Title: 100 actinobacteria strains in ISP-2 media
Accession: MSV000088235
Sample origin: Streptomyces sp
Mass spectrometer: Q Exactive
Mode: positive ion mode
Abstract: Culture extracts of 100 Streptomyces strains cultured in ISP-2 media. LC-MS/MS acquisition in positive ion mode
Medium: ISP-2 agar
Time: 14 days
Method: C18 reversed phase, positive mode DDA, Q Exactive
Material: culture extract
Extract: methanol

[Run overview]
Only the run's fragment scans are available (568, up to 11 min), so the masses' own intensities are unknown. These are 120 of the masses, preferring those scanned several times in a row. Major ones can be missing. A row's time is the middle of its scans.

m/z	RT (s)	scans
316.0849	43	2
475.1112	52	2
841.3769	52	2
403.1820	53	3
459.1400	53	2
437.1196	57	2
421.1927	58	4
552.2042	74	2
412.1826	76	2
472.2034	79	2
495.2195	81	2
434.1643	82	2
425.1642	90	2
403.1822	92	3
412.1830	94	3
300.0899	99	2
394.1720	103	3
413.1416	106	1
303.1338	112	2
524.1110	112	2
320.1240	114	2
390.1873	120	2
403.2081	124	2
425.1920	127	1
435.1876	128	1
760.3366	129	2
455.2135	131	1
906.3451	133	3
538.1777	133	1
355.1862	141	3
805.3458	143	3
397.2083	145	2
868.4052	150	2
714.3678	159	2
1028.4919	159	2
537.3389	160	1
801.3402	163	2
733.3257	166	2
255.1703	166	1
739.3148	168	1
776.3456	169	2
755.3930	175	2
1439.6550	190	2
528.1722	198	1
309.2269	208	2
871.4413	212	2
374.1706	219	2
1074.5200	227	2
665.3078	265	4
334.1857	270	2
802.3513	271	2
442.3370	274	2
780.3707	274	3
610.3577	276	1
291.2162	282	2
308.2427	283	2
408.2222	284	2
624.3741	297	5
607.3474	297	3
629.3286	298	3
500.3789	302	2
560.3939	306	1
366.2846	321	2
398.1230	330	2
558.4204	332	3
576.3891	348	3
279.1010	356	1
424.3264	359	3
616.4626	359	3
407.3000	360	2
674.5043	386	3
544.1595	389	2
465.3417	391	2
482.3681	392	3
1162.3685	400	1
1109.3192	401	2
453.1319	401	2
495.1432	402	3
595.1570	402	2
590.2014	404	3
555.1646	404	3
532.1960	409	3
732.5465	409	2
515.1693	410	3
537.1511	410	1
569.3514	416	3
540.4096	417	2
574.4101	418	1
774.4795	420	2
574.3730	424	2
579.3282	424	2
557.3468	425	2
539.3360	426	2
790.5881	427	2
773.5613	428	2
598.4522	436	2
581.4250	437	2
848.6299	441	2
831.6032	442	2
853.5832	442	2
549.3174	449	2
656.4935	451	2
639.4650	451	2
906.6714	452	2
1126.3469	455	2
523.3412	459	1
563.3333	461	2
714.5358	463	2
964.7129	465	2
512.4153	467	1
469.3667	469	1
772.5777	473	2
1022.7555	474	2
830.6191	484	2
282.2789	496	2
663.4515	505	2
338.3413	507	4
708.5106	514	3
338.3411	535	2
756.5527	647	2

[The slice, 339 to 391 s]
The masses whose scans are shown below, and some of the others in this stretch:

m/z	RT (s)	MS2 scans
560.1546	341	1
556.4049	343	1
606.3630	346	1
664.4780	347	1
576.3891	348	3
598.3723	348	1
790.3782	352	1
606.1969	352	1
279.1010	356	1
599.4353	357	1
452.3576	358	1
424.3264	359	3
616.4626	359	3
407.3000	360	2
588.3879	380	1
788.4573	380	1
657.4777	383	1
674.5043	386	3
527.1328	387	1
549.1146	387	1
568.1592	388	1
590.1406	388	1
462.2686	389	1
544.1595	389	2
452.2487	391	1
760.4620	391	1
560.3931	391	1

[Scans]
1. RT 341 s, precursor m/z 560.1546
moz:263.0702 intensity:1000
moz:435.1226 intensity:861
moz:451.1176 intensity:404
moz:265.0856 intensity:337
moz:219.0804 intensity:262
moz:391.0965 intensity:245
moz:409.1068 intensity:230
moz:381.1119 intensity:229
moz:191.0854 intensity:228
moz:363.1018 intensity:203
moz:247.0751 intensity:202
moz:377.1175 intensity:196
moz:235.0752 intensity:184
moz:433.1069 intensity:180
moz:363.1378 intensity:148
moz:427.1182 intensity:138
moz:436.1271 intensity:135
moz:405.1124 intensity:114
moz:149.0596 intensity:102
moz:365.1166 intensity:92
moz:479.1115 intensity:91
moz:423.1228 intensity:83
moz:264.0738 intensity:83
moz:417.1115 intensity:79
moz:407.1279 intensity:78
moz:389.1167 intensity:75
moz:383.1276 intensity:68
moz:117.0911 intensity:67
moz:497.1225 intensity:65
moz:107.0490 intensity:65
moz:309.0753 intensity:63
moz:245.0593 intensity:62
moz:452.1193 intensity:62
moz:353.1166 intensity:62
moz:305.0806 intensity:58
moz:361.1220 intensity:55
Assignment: Formula candidates: C30H26NO10+ 0.56; C22H30N3O12S+ 0.21. Assuming C30H26NO10+: fragments: 497.1225 C29H21O8+, 479.1115 C29H19O7+, 451.1176 C28H19O6+, 435.1226 C28H19O5+, 433.1069 C28H17O5+, 427.1182 C26H19O6+, 423.1228 C27H19O5+, 417.1115 C28H17O4+, 409.1068 C26H17O5+, 407.1279 C27H19O4+, 405.1124 C27H17O4+, 391.0965 C26H15O4+, 389.1167 C27H17O3+, 383.1276 C25H19O4+, 381.1119 C25H17O4+, 377.1175 C26H17O3+, 365.1166 C25H17O3+, 363.1378 C26H19O2+, 363.1018 C25H15O3+, 361.1220 C26H17O2+, 353.1166 C24H17O3+, 309.0753 C18H13O5+, 305.0806 C19H13O4+, 265.0856 C17H13O3+, 263.0702 C17H11O3+, 247.0751 C17H11O2+, 245.0593 C17H9O2+, 235.0752 C16H11O2+, 219.0804 C16H11O+, 191.0854 C15H11+, 149.0596 C9H9O2+, 117.0911 C6H13O2+, 107.0490 C7H7O+. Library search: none.

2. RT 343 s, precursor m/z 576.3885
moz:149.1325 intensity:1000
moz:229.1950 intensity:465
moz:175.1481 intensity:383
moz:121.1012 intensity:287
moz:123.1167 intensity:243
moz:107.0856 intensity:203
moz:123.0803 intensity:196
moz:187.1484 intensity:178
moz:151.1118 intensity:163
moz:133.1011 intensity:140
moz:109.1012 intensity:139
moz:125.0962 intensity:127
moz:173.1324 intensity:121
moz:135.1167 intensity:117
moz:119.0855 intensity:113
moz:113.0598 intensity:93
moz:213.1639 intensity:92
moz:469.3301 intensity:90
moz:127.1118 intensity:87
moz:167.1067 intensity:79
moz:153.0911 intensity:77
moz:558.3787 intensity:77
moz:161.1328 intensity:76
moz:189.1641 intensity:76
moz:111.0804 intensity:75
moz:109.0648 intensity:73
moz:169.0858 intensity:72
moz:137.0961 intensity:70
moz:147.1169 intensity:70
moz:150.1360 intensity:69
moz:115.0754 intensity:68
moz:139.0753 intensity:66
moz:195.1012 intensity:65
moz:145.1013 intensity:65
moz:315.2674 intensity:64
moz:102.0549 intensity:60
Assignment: The ion is C33H54NO7+. Estimated probability 0.90.
Peak assignments: m/z 558.3787 C33H52NO6+; m/z 469.3301 C30H45O4+; m/z 315.2674 C22H35O+; m/z 229.1950 C17H25+; m/z 213.1639 C16H21+; m/z 195.1012 C11H15O3+; m/z 189.1641 C14H21+; m/z 187.1484 C14H19+; m/z 175.1481 C13H19+; m/z 173.1324 C13H17+; m/z 169.0858 C9H13O3+; m/z 167.1067 C10H15O2+; m/z 161.1328 C12H17+; m/z 153.0911 C9H13O2+; m/z 151.1118 C10H15O+; m/z 149.1325 C11H17+; m/z 147.1169 C11H15+; m/z 145.1013 C11H13+; m/z 139.0753 C8H11O2+; m/z 137.0961 C9H13O+; m/z 135.1167 C10H15+; m/z 133.1011 C10H13+; m/z 127.1118 C8H15O+; m/z 125.0962 C8H13O+; m/z 123.1167 C9H15+; m/z 121.1012 C9H13+; m/z 119.0855 C9H11+; m/z 115.0754 C6H11O2+; m/z 113.0598 C6H9O2+; m/z 111.0804 C7H11O+; m/z 109.1012 C8H13+; m/z 109.0648 C7H9O+; m/z 107.0856 C8H11+

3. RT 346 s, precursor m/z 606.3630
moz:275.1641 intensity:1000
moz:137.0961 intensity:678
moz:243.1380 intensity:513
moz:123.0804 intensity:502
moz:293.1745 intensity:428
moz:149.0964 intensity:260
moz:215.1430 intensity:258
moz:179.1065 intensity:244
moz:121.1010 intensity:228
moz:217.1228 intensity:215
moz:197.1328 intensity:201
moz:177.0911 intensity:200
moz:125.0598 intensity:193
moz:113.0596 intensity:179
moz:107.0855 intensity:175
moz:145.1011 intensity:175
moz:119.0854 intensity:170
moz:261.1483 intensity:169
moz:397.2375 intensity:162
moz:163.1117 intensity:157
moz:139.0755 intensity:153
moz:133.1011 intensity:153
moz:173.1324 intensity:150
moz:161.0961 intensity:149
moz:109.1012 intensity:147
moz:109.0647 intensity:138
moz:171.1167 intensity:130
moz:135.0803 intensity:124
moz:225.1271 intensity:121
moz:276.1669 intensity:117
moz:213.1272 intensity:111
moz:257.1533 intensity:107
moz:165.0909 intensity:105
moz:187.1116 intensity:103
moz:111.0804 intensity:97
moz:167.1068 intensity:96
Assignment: Tentative composition C33H52NO9+. Estimated probability 0.85.
Peak assignments: m/z 397.2375 C25H33O4+; m/z 293.1745 C17H25O4+; m/z 275.1641 C17H23O3+; m/z 261.1483 C16H21O3+; m/z 257.1533 C17H21O2+; m/z 243.1380 C16H19O2+; m/z 225.1271 C16H17O+; m/z 217.1228 C14H17O2+; m/z 215.1430 C15H19O+; m/z 213.1272 C15H17O+; m/z 197.1328 C15H17+; m/z 187.1116 C13H15O+; m/z 179.1065 C11H15O2+; m/z 177.0911 C11H13O2+; m/z 173.1324 C13H17+; m/z 171.1167 C13H15+; m/z 167.1068 C10H15O2+; m/z 165.0909 C10H13O2+; m/z 163.1117 C11H15O+; m/z 161.0961 C11H13O+; m/z 149.0964 C10H13O+; m/z 145.1011 C11H13+; m/z 139.0755 C8H11O2+; m/z 137.0961 C9H13O+; m/z 135.0803 C9H11O+; m/z 133.1011 C10H13+; m/z 125.0598 C7H9O2+; m/z 121.1010 C9H13+; m/z 119.0854 C9H11+; m/z 113.0596 C6H9O2+; m/z 111.0804 C7H11O+; m/z 109.1012 C8H13+; m/z 109.0647 C7H9O+; m/z 107.0855 C8H11+

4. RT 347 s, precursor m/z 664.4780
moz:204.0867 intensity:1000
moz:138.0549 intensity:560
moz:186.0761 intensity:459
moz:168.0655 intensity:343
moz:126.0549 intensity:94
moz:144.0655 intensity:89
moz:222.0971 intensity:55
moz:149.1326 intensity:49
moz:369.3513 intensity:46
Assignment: Likely formula C38H65NO8 ([M+H]+, ion C38H66NO8+). Estimated probability 0.81.
Peak assignments: m/z 369.3513 C27H45+; m/z 222.0971 C8H16NO6+; m/z 204.0867 C8H14NO5+; m/z 186.0761 C8H12NO4+; m/z 168.0655 C8H10NO3+; m/z 149.1326 C11H17+; m/z 144.0655 C6H10NO3+; m/z 138.0549 C7H8NO2+; m/z 126.0549 C6H8NO2+

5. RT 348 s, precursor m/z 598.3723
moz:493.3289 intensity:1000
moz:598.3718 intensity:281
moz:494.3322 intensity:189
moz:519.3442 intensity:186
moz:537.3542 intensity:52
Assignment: Tentative composition C33H53NNaO7+. This ion alone may not settle the call. Estimated probability 0.89.
Peak assignments: m/z 598.3718 precursor; m/z 537.3542 C32H50NaO5+; m/z 519.3442 C32H48NaO4+

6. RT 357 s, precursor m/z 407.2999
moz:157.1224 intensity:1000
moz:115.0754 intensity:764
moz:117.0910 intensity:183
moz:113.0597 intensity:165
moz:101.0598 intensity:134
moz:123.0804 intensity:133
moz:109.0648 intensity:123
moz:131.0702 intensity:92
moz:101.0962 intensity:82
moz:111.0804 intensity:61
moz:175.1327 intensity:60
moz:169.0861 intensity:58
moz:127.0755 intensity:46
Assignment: Tentative composition C21H43O7+. Estimated probability 0.58.
Peak assignments: m/z 175.1327 C9H19O3+; m/z 169.0861 C9H13O3+; m/z 157.1224 C9H17O2+; m/z 131.0702 C6H11O3+; m/z 127.0755 C7H11O2+; m/z 117.0910 C6H13O2+; m/z 115.0754 C6H11O2+; m/z 113.0597 C6H9O2+; m/z 111.0804 C7H11O+; m/z 109.0648 C7H9O+; m/z 101.0962 C6H13O+; m/z 101.0598 C5H9O2+

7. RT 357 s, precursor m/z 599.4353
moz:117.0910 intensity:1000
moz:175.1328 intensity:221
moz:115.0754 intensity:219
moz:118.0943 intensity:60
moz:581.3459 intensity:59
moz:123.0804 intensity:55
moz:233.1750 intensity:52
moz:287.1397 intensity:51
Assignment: Tentatively PPG (10), CC(O)COC(C)COC(C)COC(C)COC(C)COC(C)COC(C)COC(C)COC(C)COC(C)CO (C30H62O11, [M+H]+). Estimated probability 0.50. Likely class: Organooxygen compounds.
Peak assignments: m/z 233.1750 C12H25O4+; m/z 175.1328 C9H19O3+; m/z 117.0910 C6H13O2+; m/z 115.0754 C6H11O2+
Candidates for C30H62O11 [M+H]+, with the chance of each: 0.50 PPG (10), CC(O)COC(C)COC(C)COC(C)COC(C)COC(C)COC(C)COC(C)COC(C)COC(C)CO; 0.50 none of these

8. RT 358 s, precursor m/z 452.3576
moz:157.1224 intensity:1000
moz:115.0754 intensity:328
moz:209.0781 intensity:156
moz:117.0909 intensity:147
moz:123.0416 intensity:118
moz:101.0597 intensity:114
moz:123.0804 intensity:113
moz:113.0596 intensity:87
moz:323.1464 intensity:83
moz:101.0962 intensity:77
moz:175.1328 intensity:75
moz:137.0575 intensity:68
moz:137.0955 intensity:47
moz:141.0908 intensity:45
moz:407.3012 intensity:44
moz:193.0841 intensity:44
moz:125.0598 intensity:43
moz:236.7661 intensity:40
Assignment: Small ions: 157.1224 C9H17O2+, 115.0754 C6H11O2+, 101.0962 C6H13O+. Formula candidates: C23H50NO7+ 0.25. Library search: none.

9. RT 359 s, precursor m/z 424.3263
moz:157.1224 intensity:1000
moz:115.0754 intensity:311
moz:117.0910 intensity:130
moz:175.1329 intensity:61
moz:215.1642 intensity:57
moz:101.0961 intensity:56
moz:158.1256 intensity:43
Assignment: Likely formula C21H42O7 ([M+NH4]+, ion C21H46NO7+). Estimated probability 0.99. Likely class: Organooxygen compounds.
Peak assignments: m/z 215.1642 C12H23O3+; m/z 175.1329 C9H19O3+; m/z 157.1224 C9H17O2+; m/z 117.0910 C6H13O2+; m/z 115.0754 C6H11O2+; m/z 101.0961 C6H13O+
Candidates for C21H42O7 [M+NH4]+, with the chance of each: 0.46 C=CCOCC(C)OCC(C)OCC(C)OCC(C)OCC(C)OCC(C)O; 0.54 none of these

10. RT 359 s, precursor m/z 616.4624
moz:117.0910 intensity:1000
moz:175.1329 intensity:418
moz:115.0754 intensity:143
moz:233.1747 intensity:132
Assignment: Appears at about the same time as scan 7, and together they fit one molecule, C30H62O11, as [M+H]+ there and [M+NH4]+ here. PPG (10), CC(O)COC(C)COC(C)COC(C)COC(C)COC(C)COC(C)COC(C)COC(C)COC(C)CO or a close isomer (C30H62O11, [M+NH4]+). Estimated probability 0.94. Likely class: Organooxygen compounds.
Peak assignments: m/z 233.1747 C12H25O4+; m/z 175.1329 C9H19O3+; m/z 117.0910 C6H13O2+; m/z 115.0754 C6H11O2+
Candidates for C30H62O11 [M+NH4]+, with the chance of each: 0.48 PPG (10), CC(O)COC(C)COC(C)COC(C)COC(C)COC(C)COC(C)COC(C)COC(C)COC(C)CO; 0.10 CC(O)COC(C)COC(C)COC(C)COC(C)COCC(C)OCC(C)OCC(C)OCC(C)OCC(C)O; 0.42 none of these

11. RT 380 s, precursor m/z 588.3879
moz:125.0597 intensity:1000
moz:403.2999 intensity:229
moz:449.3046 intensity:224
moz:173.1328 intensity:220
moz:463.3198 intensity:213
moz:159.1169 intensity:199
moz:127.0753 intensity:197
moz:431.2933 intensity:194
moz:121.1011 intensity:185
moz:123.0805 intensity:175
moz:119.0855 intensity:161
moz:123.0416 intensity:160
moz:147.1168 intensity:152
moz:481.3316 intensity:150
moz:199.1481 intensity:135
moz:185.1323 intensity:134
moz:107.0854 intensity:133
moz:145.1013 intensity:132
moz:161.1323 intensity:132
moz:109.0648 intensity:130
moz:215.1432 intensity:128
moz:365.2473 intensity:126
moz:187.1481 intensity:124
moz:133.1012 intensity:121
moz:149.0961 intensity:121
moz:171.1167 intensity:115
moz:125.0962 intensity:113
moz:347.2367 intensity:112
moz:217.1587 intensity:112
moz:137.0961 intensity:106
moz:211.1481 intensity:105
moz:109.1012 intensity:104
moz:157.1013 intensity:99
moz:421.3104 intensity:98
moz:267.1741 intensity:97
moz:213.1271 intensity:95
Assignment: Tentative composition C34H54NO7+. Estimated probability 0.56.
Peak assignments: m/z 481.3316 C31H45O4+; m/z 463.3198 C31H43O3+; m/z 421.3104 C29H41O2+; m/z 365.2473 C25H33O2+; m/z 267.1741 C19H23O+; m/z 217.1587 C15H21O+; m/z 215.1432 C15H19O+; m/z 213.1271 C15H17O+; m/z 211.1481 C16H19+; m/z 199.1481 C15H19+; m/z 187.1481 C14H19+; m/z 185.1323 C14H17+; m/z 173.1328 C13H17+; m/z 171.1167 C13H15+; m/z 161.1323 C12H17+; m/z 159.1169 C12H15+; m/z 157.1013 C12H13+; m/z 149.0961 C10H13O+; m/z 147.1168 C11H15+; m/z 145.1013 C11H13+; m/z 137.0961 C9H13O+; m/z 133.1012 C10H13+; m/z 127.0753 C7H11O2+; m/z 125.0962 C8H13O+; m/z 125.0597 C7H9O2+; m/z 121.1011 C9H13+; m/z 119.0855 C9H11+; m/z 109.1012 C8H13+; m/z 109.0648 C7H9O+; m/z 107.0854 C8H11+

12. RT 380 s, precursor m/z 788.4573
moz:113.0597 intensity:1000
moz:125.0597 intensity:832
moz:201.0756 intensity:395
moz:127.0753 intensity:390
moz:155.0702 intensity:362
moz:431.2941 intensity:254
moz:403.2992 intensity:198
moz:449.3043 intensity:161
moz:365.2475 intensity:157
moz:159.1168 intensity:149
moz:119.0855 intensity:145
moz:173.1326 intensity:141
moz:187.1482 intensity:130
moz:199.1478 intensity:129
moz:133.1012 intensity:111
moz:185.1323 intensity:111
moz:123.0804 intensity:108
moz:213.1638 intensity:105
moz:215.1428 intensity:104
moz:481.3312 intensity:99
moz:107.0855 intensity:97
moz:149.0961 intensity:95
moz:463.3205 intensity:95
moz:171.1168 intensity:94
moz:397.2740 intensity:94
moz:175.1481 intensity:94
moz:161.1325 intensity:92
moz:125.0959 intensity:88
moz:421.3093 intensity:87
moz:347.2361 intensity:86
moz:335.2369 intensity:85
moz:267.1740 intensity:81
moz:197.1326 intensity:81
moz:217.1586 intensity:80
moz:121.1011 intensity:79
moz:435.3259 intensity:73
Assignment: Small ions: 173.1326 C13H17+, 171.1168 C13H15+, 161.1325 C12H17+, 159.1168 C12H15+, 149.0961 C10H13O+, 133.1012 C10H13+, 121.1011 C9H13+, 119.0855 C9H11+, 107.0855 C8H11+. Formula: undetermined. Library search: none.

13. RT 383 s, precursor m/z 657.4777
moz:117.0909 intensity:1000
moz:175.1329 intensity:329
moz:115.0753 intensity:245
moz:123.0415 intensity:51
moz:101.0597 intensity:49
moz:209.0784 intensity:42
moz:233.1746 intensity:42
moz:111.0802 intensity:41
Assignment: Likely PPG (11), CC(O)COC(C)COC(C)COC(C)COC(C)COC(C)COC(C)COC(C)COC(C)COC(C)COC(C)CO (C33H68O12, [M+H]+). Estimated probability 0.80.
Peak assignments: m/z 233.1746 C12H25O4+; m/z 175.1329 C9H19O3+; m/z 117.0909 C6H13O2+; m/z 115.0753 C6H11O2+; m/z 111.0802 C7H11O+; m/z 101.0597 C5H9O2+
Candidates for C33H68O12 [M+H]+, with the chance of each: 0.80 PPG (11), CC(O)COC(C)COC(C)COC(C)COC(C)COC(C)COC(C)COC(C)COC(C)COC(C)COC(C)CO; 0.20 none of these

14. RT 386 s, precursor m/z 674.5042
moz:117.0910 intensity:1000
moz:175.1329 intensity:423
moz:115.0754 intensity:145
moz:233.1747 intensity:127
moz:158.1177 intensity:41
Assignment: Elutes with scan 13, and together they fit one molecule, C33H68O12, as [M+H]+ there and [M+NH4]+ here. Likely PPG (11), CC(O)COC(C)COC(C)COC(C)COC(C)COC(C)COC(C)COC(C)COC(C)COC(C)COC(C)CO (C33H68O12, [M+NH4]+). Estimated probability 0.71. Likely class: Organooxygen compounds.
Peak assignments: m/z 233.1747 C12H25O4+; m/z 175.1329 C9H19O3+; m/z 158.1177 C8H16NO2+; m/z 117.0910 C6H13O2+; m/z 115.0754 C6H11O2+
Candidates for C33H68O12 [M+NH4]+, with the chance of each: 0.71 PPG (11), CC(O)COC(C)COC(C)COC(C)COC(C)COC(C)COC(C)COC(C)COC(C)COC(C)COC(C)CO; 0.29 none of these

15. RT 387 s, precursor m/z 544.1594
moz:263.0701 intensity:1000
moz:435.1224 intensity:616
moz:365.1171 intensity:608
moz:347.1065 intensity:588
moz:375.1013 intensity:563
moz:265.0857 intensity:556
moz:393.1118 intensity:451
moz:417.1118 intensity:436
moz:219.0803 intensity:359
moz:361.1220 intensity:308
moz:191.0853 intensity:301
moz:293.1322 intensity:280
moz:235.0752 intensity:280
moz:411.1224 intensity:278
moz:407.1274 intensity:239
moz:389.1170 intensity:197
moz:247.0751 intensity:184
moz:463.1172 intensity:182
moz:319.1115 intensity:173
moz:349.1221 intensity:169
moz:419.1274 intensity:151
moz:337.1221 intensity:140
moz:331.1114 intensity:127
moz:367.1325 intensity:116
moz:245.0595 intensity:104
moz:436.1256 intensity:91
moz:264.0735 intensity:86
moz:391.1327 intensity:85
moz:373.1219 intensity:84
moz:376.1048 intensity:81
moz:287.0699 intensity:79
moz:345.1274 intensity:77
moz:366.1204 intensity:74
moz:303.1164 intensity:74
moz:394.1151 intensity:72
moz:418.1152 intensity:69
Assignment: Likely formula C30H22O9 ([M+NH4]+, ion C30H26NO9+). Estimated probability 0.98.
Peak assignments: m/z 463.1172 C29H19O6+; m/z 435.1224 C28H19O5+; m/z 419.1274 C28H19O4+; m/z 417.1118 C28H17O4+; m/z 411.1224 C26H19O5+; m/z 407.1274 C27H19O4+; m/z 393.1118 C26H17O4+; m/z 391.1327 C27H19O3+; m/z 389.1170 C27H17O3+; m/z 375.1013 C26H15O3+; m/z 373.1219 C27H17O2+; m/z 367.1325 C25H19O3+; m/z 365.1171 C25H17O3+; m/z 361.1220 C26H17O2+; m/z 349.1221 C25H17O2+; m/z 347.1065 C25H15O2+; m/z 345.1274 C26H17O+; m/z 337.1221 C24H17O2+; m/z 331.1114 C25H15O+; m/z 319.1115 C24H15O+; m/z 303.1164 C24H15+; m/z 293.1322 C23H17+; m/z 287.0699 C19H11O3+; m/z 265.0857 C17H13O3+; m/z 263.0701 C17H11O3+; m/z 247.0751 C17H11O2+; m/z 245.0595 C17H9O2+; m/z 235.0752 C16H11O2+; m/z 219.0803 C16H11O+; m/z 191.0853 C15H11+

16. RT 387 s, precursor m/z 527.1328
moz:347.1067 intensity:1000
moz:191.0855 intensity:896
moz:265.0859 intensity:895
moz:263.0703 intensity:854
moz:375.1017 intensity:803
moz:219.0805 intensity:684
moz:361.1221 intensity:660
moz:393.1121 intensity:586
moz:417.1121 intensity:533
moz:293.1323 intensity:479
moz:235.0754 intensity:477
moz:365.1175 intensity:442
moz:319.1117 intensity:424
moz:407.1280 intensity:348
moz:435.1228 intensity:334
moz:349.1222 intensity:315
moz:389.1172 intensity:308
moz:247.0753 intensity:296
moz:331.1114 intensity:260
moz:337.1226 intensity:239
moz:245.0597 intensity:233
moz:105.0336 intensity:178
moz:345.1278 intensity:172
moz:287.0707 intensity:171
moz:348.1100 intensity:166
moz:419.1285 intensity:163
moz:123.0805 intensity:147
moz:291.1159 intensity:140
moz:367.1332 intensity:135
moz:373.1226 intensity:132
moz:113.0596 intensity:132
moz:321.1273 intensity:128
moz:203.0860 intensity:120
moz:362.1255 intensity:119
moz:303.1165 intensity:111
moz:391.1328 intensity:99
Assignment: Appears at about the same time as scan 15, and together they fit one molecule, C30H22O9, as [M+NH4]+ there and [M+H]+ here. That would make the ion C30H23O9+.
Peak assignments: m/z 435.1228 C28H19O5+; m/z 419.1285 C28H19O4+; m/z 417.1121 C28H17O4+; m/z 407.1280 C27H19O4+; m/z 393.1121 C26H17O4+; m/z 391.1328 C27H19O3+; m/z 389.1172 C27H17O3+; m/z 375.1017 C26H15O3+; m/z 373.1226 C27H17O2+; m/z 367.1332 C25H19O3+; m/z 365.1175 C25H17O3+; m/z 361.1221 C26H17O2+; m/z 349.1222 C25H17O2+; m/z 347.1067 C25H15O2+; m/z 345.1278 C26H17O+; m/z 337.1226 C24H17O2+; m/z 331.1114 C25H15O+; m/z 321.1273 C24H17O+; m/z 319.1117 C24H15O+; m/z 303.1165 C24H15+; m/z 293.1323 C23H17+; m/z 291.1159 C23H15+; m/z 287.0707 C19H11O3+; m/z 265.0859 C17H13O3+; m/z 263.0703 C17H11O3+; m/z 247.0753 C17H11O2+; m/z 245.0597 C17H9O2+; m/z 235.0754 C16H11O2+; m/z 219.0805 C16H11O+; m/z 203.0860 C16H11+; m/z 191.0855 C15H11+; m/z 113.0596 C6H9O2+; m/z 105.0336 C7H5O+

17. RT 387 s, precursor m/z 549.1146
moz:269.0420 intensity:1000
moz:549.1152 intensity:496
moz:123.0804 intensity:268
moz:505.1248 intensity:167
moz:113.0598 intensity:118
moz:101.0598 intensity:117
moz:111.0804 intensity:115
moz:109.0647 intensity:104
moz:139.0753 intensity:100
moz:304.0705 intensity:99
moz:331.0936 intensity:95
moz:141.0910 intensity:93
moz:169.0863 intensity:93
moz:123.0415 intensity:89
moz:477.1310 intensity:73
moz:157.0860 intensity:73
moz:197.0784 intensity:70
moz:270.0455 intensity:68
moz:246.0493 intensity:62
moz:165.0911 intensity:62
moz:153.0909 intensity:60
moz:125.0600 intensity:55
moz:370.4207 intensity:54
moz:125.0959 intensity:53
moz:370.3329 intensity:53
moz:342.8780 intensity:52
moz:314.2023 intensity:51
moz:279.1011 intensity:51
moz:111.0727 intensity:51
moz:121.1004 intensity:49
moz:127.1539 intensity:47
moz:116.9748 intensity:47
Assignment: Appears at about the same time as scan 15, and the two masses fit one molecule, C30H22O9, as [M+NH4]+ there and [M+Na]+ here. That would make the ion C30H22NaO9+.
Peak assignments: m/z 549.1152 precursor; m/z 505.1248 C29H22NaO7+; m/z 331.0936 C19H16NaO4+; m/z 279.1011 C18H15O3+; m/z 269.0420 C13H10NaO5+; m/z 165.0911 C10H13O2+; m/z 139.0753 C8H11O2+; m/z 125.0600 C7H9O2+; m/z 123.0415 C5H8NaO2+; m/z 113.0598 C6H9O2+; m/z 111.0804 C7H11O+; m/z 109.0647 C7H9O+; m/z 101.0598 C5H9O2+

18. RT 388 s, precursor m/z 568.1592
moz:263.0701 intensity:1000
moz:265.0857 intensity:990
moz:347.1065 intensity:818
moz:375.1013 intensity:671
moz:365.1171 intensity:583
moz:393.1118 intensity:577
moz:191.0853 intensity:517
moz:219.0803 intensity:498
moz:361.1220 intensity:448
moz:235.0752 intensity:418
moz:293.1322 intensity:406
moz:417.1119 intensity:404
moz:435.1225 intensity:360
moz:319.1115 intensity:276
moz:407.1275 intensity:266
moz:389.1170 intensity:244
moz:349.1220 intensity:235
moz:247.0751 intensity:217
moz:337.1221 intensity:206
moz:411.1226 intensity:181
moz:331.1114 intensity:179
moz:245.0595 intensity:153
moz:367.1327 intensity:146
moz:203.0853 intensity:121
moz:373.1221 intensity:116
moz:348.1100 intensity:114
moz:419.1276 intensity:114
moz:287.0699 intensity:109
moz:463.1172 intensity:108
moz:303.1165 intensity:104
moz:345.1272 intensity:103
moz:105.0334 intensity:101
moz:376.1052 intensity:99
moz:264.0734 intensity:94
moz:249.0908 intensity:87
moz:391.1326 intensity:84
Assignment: Tentative composition C32H26NO9+. This ion alone may not settle the call. Estimated probability 0.81.
Peak assignments: m/z 463.1172 C29H19O6+; m/z 435.1225 C28H19O5+; m/z 419.1276 C28H19O4+; m/z 417.1119 C28H17O4+; m/z 411.1226 C26H19O5+; m/z 407.1275 C27H19O4+; m/z 393.1118 C26H17O4+; m/z 391.1326 C27H19O3+; m/z 389.1170 C27H17O3+; m/z 375.1013 C26H15O3+; m/z 373.1221 C27H17O2+; m/z 367.1327 C25H19O3+; m/z 365.1171 C25H17O3+; m/z 361.1220 C26H17O2+; m/z 349.1220 C25H17O2+; m/z 347.1065 C25H15O2+; m/z 345.1272 C26H17O+; m/z 337.1221 C24H17O2+; m/z 331.1114 C25H15O+; m/z 319.1115 C24H15O+; m/z 303.1165 C24H15+; m/z 293.1322 C23H17+; m/z 287.0699 C19H11O3+; m/z 265.0857 C17H13O3+; m/z 263.0701 C17H11O3+; m/z 249.0908 C17H13O2+; m/z 247.0751 C17H11O2+; m/z 245.0595 C17H9O2+; m/z 235.0752 C16H11O2+; m/z 219.0803 C16H11O+; m/z 203.0853 C16H11+; m/z 191.0853 C15H11+; m/z 105.0334 C7H5O+

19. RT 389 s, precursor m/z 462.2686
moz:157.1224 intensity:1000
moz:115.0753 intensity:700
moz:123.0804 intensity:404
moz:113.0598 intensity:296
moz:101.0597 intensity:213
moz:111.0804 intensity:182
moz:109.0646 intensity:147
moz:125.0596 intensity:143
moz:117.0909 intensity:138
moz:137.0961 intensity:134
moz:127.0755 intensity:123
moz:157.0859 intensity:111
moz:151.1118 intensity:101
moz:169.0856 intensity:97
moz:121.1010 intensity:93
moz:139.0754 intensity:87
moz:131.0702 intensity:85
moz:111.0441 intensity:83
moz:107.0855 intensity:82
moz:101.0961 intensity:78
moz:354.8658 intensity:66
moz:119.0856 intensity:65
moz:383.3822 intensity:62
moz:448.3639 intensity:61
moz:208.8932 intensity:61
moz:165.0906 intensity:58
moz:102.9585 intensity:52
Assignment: Formula candidates: C22H40NO9+ 0.64. The first would be C22H36O9 as [M+NH4]+. Assuming C22H40NO9+: fragments: 169.0856 C9H13O3+, 165.0906 C10H13O2+, 157.1224 C9H17O2+, 157.0859 C8H13O3+, 151.1118 C10H15O+, 139.0754 C8H11O2+, 137.0961 C9H13O+, 131.0702 C6H11O3+, 127.0755 C7H11O2+, 125.0596 C7H9O2+, 121.1010 C9H13+, 119.0856 C9H11+, 117.0909 C6H13O2+, 115.0753 C6H11O2+, 113.0598 C6H9O2+, 111.0804 C7H11O+, 111.0441 C6H7O2+, 109.0646 C7H9O+, 107.0855 C8H11+, 101.0961 C6H13O+, 101.0597 C5H9O2+. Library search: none.

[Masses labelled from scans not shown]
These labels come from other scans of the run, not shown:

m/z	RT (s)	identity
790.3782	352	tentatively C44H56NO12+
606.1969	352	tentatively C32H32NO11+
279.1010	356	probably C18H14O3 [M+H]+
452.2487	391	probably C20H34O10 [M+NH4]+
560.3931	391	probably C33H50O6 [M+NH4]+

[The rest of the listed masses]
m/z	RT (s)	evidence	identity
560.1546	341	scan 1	unknown
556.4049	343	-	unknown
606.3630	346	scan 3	tentatively C33H52NO9+
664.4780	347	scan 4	probably C38H65NO8 [M+H]+
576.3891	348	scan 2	C33H54NO7+
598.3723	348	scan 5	tentatively C33H53NNaO7+
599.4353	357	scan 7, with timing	probably [M+H]+ of the molecule that gives 616.4626 (PPG (10) or an isomer), usually a lab contaminant
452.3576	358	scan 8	unknown
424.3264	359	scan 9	probably C21H42O7 [M+NH4]+
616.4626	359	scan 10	PPG (10) or an isomer, C30H62O11 [M+NH4]+, usually a lab contaminant
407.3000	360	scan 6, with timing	probably [M+H]+ of the molecule that gives 424.3264 (C21H42O7)
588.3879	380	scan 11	tentatively C34H54NO7+
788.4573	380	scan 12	unknown
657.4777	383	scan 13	likely PPG (11), C33H68O12 [M+H]+, usually a lab contaminant
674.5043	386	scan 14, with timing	probably [M+NH4]+ of the molecule that gives 657.4777 (likely PPG (11)), usually a lab contaminant
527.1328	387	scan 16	probably C30H22O9 [M+H]+
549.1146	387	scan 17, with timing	probably [M+Na]+ of the molecule that gives 527.1328 (C30H22O9)
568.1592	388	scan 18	tentatively C32H26NO9+
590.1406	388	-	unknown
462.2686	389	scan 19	unknown
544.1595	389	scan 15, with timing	probably [M+NH4]+ of the molecule that gives 527.1328 (C30H22O9)
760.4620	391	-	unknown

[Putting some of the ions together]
- At 359 s, 2 masses probably come from one molecule, C21H42O7: 424.3264 [M+NH4]+ and 407.3000 [M+H]+.
- At 359 s, 2 masses probably come from one molecule, PPG (10) or an isomer (C30H62O11), usually a lab contaminant: 616.4626 [M+NH4]+ and 599.4353 [M+H]+.
- At 383 s, 2 masses probably come from one molecule, likely PPG (11) (C33H68O12), usually a lab contaminant: 657.4777 [M+H]+ and 674.5043 [M+NH4]+.
- At 387 s, 3 masses probably come from one molecule, C30H22O9: 527.1328 [M+H]+, 549.1146 [M+Na]+ and 544.1595 [M+NH4]+.